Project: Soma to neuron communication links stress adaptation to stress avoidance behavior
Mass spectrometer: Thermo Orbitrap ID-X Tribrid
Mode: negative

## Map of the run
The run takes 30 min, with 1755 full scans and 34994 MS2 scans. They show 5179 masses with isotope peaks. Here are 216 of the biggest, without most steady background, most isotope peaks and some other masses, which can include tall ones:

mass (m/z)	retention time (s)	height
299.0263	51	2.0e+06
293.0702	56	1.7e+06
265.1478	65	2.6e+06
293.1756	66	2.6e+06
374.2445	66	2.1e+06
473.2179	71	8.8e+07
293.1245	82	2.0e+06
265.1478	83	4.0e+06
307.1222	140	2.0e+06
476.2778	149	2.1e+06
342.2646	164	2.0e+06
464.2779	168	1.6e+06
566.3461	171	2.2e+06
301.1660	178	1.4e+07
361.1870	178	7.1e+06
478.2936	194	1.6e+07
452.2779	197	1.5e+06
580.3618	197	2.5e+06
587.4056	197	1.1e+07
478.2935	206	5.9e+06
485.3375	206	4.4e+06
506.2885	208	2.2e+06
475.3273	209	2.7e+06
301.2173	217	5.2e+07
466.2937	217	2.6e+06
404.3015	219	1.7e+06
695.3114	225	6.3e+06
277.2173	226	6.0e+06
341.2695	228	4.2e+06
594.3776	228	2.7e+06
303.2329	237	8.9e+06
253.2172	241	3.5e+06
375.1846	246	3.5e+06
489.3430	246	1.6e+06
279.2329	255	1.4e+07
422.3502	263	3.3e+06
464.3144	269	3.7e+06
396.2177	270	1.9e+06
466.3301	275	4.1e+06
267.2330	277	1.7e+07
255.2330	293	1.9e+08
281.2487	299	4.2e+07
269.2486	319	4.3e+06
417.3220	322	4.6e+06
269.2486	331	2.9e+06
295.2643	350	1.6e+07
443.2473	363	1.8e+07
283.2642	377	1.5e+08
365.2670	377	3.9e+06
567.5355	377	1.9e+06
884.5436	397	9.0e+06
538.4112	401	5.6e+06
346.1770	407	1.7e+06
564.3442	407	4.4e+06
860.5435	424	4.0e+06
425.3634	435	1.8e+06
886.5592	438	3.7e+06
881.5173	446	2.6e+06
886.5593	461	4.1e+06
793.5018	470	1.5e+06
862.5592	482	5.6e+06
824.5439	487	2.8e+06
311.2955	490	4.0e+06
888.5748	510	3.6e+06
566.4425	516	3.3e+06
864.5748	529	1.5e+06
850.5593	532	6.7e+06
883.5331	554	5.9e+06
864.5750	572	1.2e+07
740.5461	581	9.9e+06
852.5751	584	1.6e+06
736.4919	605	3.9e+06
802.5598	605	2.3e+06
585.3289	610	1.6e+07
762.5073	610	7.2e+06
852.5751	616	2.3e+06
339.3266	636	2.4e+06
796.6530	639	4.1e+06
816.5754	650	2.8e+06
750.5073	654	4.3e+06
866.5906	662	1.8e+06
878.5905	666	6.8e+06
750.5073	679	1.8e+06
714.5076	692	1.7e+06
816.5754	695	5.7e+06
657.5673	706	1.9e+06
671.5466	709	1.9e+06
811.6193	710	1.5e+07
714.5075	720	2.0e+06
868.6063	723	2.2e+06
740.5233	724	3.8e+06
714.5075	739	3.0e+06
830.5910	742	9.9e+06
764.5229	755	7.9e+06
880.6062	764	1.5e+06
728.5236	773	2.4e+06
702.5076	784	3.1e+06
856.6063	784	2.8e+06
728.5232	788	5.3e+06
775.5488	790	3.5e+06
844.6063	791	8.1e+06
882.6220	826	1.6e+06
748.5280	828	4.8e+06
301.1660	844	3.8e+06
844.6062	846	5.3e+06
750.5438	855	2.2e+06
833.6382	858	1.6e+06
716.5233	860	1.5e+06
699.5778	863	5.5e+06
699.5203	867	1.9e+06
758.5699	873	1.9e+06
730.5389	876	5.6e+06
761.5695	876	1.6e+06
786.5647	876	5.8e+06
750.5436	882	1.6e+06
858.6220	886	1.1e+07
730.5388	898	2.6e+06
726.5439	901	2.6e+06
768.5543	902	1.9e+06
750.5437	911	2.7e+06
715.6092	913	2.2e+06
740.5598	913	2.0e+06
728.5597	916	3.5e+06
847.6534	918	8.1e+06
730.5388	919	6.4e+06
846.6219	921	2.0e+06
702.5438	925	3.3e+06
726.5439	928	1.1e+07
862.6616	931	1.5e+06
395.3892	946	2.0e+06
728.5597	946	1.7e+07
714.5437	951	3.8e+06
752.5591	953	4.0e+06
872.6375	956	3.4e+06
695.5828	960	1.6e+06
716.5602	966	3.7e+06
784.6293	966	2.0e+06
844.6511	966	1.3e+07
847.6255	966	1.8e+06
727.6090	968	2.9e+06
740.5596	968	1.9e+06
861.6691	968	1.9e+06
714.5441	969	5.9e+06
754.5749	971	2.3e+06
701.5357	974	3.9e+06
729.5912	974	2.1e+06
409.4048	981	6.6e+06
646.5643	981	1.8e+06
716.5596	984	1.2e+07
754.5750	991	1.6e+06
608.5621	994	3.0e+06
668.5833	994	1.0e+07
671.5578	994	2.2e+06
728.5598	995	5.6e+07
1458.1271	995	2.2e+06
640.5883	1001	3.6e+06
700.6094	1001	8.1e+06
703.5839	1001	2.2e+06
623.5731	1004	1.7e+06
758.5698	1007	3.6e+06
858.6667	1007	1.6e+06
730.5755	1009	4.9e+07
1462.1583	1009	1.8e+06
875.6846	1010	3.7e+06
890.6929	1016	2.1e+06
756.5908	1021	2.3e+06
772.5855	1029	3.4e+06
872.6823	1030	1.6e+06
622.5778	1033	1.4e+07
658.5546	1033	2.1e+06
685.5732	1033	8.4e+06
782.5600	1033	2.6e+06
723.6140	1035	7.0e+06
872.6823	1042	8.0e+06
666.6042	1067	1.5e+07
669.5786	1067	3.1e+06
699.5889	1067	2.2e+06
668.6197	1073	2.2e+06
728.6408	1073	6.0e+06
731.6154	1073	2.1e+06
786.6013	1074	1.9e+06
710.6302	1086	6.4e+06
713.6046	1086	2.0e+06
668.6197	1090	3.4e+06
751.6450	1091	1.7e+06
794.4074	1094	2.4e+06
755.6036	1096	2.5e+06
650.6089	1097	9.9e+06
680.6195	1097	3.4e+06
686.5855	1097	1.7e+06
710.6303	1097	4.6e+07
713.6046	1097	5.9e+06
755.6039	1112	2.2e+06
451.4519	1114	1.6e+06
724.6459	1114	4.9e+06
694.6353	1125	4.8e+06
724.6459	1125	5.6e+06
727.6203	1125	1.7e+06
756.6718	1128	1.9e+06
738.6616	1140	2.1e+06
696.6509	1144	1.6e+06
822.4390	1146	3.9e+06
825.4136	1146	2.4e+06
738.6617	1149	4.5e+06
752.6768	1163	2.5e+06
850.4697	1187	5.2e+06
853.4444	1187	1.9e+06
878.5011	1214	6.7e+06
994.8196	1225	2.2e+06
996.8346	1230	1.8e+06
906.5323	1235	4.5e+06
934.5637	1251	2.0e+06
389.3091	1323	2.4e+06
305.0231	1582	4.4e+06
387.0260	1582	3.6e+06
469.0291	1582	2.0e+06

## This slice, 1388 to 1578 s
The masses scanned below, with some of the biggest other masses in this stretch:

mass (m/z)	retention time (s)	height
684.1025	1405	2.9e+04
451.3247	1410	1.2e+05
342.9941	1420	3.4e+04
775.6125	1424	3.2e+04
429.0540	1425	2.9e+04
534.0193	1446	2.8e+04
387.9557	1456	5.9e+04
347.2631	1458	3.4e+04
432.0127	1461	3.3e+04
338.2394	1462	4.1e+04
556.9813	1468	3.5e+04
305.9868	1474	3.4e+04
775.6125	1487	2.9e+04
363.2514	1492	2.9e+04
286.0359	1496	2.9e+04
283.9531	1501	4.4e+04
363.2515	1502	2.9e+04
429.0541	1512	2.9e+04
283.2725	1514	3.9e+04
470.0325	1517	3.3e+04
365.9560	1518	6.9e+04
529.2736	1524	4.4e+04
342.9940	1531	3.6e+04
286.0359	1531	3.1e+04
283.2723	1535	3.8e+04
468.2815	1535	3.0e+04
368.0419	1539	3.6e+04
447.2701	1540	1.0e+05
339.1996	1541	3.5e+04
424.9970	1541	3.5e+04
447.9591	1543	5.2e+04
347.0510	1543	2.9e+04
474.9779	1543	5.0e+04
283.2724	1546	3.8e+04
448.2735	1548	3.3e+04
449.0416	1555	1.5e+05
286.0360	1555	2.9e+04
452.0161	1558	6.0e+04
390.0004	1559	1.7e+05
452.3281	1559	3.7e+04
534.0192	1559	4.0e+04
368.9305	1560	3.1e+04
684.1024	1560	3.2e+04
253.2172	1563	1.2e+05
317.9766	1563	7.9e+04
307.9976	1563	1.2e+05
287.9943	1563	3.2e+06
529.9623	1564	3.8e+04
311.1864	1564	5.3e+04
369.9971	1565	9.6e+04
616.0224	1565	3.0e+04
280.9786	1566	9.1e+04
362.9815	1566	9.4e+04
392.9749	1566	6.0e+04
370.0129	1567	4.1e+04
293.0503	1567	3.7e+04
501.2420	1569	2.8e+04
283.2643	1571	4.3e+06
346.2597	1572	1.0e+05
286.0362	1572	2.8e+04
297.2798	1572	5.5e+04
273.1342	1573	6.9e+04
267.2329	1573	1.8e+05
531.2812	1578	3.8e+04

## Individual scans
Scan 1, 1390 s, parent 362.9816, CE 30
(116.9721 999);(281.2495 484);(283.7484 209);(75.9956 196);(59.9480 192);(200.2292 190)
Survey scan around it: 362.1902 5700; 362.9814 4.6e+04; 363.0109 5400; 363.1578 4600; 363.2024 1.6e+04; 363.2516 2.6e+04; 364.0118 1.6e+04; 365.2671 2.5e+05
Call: Reads as salt cluster ion (C8H12O8ClNa4-). This scan alone may not settle the call. The spectrum may be mixed.

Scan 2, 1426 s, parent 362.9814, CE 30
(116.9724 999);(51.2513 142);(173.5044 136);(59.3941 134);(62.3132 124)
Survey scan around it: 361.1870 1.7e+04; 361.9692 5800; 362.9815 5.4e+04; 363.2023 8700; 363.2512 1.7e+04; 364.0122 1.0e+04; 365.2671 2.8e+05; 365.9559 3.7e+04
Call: Reads as salt cluster ion (C8H12O8ClNa4-). This scan alone may not settle the call.

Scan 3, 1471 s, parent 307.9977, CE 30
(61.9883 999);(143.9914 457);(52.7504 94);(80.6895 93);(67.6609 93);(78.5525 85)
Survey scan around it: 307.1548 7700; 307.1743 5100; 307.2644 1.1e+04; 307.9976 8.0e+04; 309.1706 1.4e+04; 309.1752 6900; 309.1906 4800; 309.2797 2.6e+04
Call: Reads as salt cluster ion (C6H9NO9Na3-).

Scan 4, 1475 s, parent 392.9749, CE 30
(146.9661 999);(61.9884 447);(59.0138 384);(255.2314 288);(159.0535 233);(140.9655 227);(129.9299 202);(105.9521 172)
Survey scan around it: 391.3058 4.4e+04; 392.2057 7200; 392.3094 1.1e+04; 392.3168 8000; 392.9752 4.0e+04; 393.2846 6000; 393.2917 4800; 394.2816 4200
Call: Reads as salt cluster ion (C6H9N2O12Na4-).

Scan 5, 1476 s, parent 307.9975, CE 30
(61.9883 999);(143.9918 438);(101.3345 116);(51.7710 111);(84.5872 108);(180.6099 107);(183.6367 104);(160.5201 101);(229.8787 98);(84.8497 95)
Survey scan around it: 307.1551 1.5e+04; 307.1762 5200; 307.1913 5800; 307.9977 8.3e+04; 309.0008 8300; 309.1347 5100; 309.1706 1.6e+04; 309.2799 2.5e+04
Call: Reads as salt cluster ion (C6H9NO9Na3-). This scan alone may not settle the call.

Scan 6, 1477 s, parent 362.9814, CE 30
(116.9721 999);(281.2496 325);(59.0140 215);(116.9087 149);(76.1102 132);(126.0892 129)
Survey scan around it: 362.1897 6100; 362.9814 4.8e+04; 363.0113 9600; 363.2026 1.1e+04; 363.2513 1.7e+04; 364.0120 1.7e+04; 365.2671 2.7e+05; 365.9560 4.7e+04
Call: Reads as salt cluster ion (C8H12O8ClNa4-).

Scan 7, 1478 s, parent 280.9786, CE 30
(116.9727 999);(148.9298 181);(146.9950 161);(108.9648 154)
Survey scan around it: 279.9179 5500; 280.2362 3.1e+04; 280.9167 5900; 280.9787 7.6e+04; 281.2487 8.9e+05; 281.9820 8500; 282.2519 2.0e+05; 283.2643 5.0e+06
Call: Likely inorganic or metal-containing ion. The spectrum may be mixed.

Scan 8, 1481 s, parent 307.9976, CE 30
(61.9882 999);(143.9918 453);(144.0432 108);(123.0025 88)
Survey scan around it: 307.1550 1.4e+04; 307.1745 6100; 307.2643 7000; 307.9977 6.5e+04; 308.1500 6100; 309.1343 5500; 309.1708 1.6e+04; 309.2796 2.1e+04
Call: Reads as salt cluster ion (C6H9NO9Na3-).

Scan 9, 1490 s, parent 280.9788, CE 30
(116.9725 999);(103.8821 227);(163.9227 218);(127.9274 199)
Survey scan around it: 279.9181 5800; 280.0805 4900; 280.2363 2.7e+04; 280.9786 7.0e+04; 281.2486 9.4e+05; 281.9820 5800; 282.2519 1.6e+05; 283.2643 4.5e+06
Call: Likely inorganic or metal-containing ion. The spectrum may be mixed.

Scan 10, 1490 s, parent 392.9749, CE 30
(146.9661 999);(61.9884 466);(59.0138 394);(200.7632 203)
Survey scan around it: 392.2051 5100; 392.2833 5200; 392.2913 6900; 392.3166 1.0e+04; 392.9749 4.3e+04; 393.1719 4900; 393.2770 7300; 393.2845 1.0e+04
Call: Reads as salt cluster ion (C6H9N2O12Na4-). The spectrum may be mixed.

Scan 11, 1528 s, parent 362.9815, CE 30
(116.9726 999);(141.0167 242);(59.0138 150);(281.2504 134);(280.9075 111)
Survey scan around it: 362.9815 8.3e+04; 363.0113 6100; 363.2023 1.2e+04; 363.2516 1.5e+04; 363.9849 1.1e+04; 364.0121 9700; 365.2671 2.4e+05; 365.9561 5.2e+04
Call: Reads as salt cluster ion (C8H12O8ClNa4-).

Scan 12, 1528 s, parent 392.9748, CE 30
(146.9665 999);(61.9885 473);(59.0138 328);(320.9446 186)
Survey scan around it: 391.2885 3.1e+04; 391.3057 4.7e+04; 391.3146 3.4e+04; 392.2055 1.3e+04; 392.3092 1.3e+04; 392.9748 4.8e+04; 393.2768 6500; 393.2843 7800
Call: Reads as salt cluster ion (C6H9N2O12Na4-).

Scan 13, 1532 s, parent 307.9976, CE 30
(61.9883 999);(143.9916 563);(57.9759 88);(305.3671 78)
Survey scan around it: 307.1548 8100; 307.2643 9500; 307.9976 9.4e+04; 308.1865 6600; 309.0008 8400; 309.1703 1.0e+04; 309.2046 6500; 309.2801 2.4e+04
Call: Reads as salt cluster ion (C6H9NO9Na3-). This scan alone may not settle the call.

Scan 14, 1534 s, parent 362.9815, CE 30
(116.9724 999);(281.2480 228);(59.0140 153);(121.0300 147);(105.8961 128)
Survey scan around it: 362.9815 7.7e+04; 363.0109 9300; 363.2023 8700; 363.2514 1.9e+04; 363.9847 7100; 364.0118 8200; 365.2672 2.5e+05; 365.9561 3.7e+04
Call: Reads as salt cluster ion (C8H12O8ClNa4-).

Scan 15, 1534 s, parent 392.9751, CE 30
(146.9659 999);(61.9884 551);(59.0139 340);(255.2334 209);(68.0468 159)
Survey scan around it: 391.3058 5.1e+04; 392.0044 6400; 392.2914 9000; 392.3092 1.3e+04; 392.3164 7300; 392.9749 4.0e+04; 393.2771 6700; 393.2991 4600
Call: Reads as salt cluster ion (C6H9N2O12Na4-). The spectrum may be mixed.

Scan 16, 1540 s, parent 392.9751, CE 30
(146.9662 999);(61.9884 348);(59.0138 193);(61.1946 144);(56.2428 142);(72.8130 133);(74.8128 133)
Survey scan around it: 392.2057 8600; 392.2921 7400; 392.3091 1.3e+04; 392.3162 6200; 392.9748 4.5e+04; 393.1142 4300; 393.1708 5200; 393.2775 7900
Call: Reads as salt cluster ion (C6H9N2O12Na4-). The spectrum may be mixed.

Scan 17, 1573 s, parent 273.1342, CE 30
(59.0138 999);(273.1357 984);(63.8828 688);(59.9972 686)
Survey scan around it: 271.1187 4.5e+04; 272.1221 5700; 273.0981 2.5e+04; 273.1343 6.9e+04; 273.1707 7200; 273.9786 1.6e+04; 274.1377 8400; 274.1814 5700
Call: Tentative composition C13H21O6-. This scan alone may not settle the call.

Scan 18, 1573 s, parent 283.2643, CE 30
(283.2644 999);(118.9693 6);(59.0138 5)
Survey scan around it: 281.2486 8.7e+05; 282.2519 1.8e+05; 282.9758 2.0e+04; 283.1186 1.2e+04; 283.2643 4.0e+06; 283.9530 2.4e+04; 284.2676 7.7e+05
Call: Tentative composition C18H35O2-. This scan alone may not settle the call.

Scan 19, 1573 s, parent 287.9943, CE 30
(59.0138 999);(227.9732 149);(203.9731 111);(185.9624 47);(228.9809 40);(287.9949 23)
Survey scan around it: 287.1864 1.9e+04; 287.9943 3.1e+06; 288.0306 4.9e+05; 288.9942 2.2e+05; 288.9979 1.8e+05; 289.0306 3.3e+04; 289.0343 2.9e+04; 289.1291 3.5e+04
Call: Losses from the precursor: C2H4O2 to 227.9732. Formula candidates: C8H8N3O5P2-, score 0.56; C6H11NO8PS-, score 0.18. Top candidate: [M-H]- of C8H9N3O5P2. Assuming C8H8N3O5P2-: fragments: 227.9732 C6H4N3O3P2-, 203.9731 C4H4N3O3P2-, 59.0138 C2H3O2-. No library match.

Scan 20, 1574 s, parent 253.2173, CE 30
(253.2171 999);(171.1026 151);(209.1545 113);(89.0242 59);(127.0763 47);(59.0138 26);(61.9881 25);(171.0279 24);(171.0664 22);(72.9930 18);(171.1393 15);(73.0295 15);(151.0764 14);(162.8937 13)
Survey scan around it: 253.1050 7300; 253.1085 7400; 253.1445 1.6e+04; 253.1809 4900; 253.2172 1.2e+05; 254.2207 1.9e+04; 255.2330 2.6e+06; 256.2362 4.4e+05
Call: The ion is C16H29O2-.

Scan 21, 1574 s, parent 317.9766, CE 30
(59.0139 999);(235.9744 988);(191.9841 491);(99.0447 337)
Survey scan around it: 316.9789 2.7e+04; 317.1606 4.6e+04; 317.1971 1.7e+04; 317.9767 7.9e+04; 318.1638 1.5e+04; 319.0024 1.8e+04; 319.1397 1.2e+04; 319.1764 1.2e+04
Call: Reads as salt cluster ion (C6H11NO8PNaK-). This scan alone may not settle the call.

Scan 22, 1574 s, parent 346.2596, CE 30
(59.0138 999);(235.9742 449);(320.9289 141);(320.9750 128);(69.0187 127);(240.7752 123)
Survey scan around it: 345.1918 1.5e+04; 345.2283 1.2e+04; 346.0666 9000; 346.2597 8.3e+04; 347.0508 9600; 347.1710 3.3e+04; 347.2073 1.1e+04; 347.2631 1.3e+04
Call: Tentative composition C18H36NO5-.
Fragment ions: 59.0138 C2H3O2-

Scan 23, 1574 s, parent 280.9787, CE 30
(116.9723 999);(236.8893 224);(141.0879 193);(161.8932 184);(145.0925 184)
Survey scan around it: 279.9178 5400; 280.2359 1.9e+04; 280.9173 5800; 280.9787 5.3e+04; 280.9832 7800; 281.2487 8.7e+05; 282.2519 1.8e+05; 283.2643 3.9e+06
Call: Likely inorganic or metal-containing ion. The spectrum may be mixed.

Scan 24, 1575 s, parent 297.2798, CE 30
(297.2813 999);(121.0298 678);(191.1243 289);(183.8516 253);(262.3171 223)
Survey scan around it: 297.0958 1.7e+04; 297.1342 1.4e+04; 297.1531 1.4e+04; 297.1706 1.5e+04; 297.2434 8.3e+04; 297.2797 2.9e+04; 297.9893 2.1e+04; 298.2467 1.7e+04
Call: Tentative composition C19H37O2-. The spectrum may be mixed.

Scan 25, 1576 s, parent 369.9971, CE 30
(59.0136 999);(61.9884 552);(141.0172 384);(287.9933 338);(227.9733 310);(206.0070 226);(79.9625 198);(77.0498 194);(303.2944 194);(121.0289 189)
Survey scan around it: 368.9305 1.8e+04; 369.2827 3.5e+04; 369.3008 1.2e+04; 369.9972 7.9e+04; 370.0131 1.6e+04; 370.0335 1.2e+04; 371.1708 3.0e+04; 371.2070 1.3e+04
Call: Reads as magnesium adduct ion (MgC16H9NO6Cl-). The spectrum may be mixed.

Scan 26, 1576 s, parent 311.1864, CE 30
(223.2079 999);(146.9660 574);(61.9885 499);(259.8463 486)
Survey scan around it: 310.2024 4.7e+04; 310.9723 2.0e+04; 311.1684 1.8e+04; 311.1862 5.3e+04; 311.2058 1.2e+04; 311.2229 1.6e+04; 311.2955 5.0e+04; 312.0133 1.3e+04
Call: Tentative composition C17H27O5-. This scan alone may not settle the call. The spectrum may be mixed.

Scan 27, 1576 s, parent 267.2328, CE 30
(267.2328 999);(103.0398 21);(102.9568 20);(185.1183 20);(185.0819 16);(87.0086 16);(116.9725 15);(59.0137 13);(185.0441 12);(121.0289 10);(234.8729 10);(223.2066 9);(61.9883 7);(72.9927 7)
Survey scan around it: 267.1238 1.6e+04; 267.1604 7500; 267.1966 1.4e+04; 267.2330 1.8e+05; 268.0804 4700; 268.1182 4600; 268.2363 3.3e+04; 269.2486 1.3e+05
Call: Tentative composition C17H31O2-. This scan alone may not settle the call.

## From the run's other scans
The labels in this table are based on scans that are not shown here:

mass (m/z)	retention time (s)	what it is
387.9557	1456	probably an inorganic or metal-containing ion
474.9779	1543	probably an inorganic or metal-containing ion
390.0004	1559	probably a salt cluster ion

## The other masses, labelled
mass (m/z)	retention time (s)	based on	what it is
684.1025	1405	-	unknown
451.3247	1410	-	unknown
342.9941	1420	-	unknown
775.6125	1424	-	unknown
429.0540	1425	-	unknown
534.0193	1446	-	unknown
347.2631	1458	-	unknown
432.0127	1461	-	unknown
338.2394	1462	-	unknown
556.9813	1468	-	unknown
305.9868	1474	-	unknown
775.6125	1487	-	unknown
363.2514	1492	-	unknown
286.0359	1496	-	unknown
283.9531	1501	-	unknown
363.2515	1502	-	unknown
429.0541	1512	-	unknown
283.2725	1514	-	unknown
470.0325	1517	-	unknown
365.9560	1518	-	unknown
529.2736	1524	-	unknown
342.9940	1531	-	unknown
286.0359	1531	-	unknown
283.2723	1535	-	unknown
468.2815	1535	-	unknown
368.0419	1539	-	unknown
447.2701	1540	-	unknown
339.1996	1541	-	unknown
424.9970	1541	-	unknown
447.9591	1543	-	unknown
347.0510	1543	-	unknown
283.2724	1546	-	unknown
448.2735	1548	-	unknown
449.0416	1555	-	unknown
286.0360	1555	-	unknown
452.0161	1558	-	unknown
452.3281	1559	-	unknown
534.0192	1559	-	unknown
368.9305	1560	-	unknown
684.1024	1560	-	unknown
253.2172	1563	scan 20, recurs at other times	probably C16H29O2- (perhaps background, or a peak's tail)
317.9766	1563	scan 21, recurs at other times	probably a salt cluster ion (perhaps background, or a peak's tail)
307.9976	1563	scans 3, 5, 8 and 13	probably a salt cluster ion
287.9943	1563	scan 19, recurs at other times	unknown (perhaps background, or a peak's tail)
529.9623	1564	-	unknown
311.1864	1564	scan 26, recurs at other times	tentatively C17H27O5- (the spectrum may be mixed) (perhaps background, or a peak's tail)
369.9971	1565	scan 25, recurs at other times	probably a magnesium adduct ion (perhaps background, or a peak's tail)
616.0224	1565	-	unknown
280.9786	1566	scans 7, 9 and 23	probably an inorganic or metal-containing ion
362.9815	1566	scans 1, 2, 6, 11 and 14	probably a salt cluster ion
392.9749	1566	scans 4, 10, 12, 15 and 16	probably a salt cluster ion
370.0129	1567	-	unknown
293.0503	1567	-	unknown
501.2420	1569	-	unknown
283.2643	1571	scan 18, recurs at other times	tentatively C18H35O2- (perhaps background, or a peak's tail)
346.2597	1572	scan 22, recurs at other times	tentatively C18H36NO5- (perhaps background, or a peak's tail)
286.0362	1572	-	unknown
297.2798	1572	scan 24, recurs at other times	tentatively C19H37O2- (the spectrum may be mixed) (perhaps background, or a peak's tail)
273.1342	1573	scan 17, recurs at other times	tentatively C13H21O6- (perhaps background, or a peak's tail)
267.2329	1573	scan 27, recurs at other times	tentatively C17H31O2- (perhaps background, or a peak's tail)
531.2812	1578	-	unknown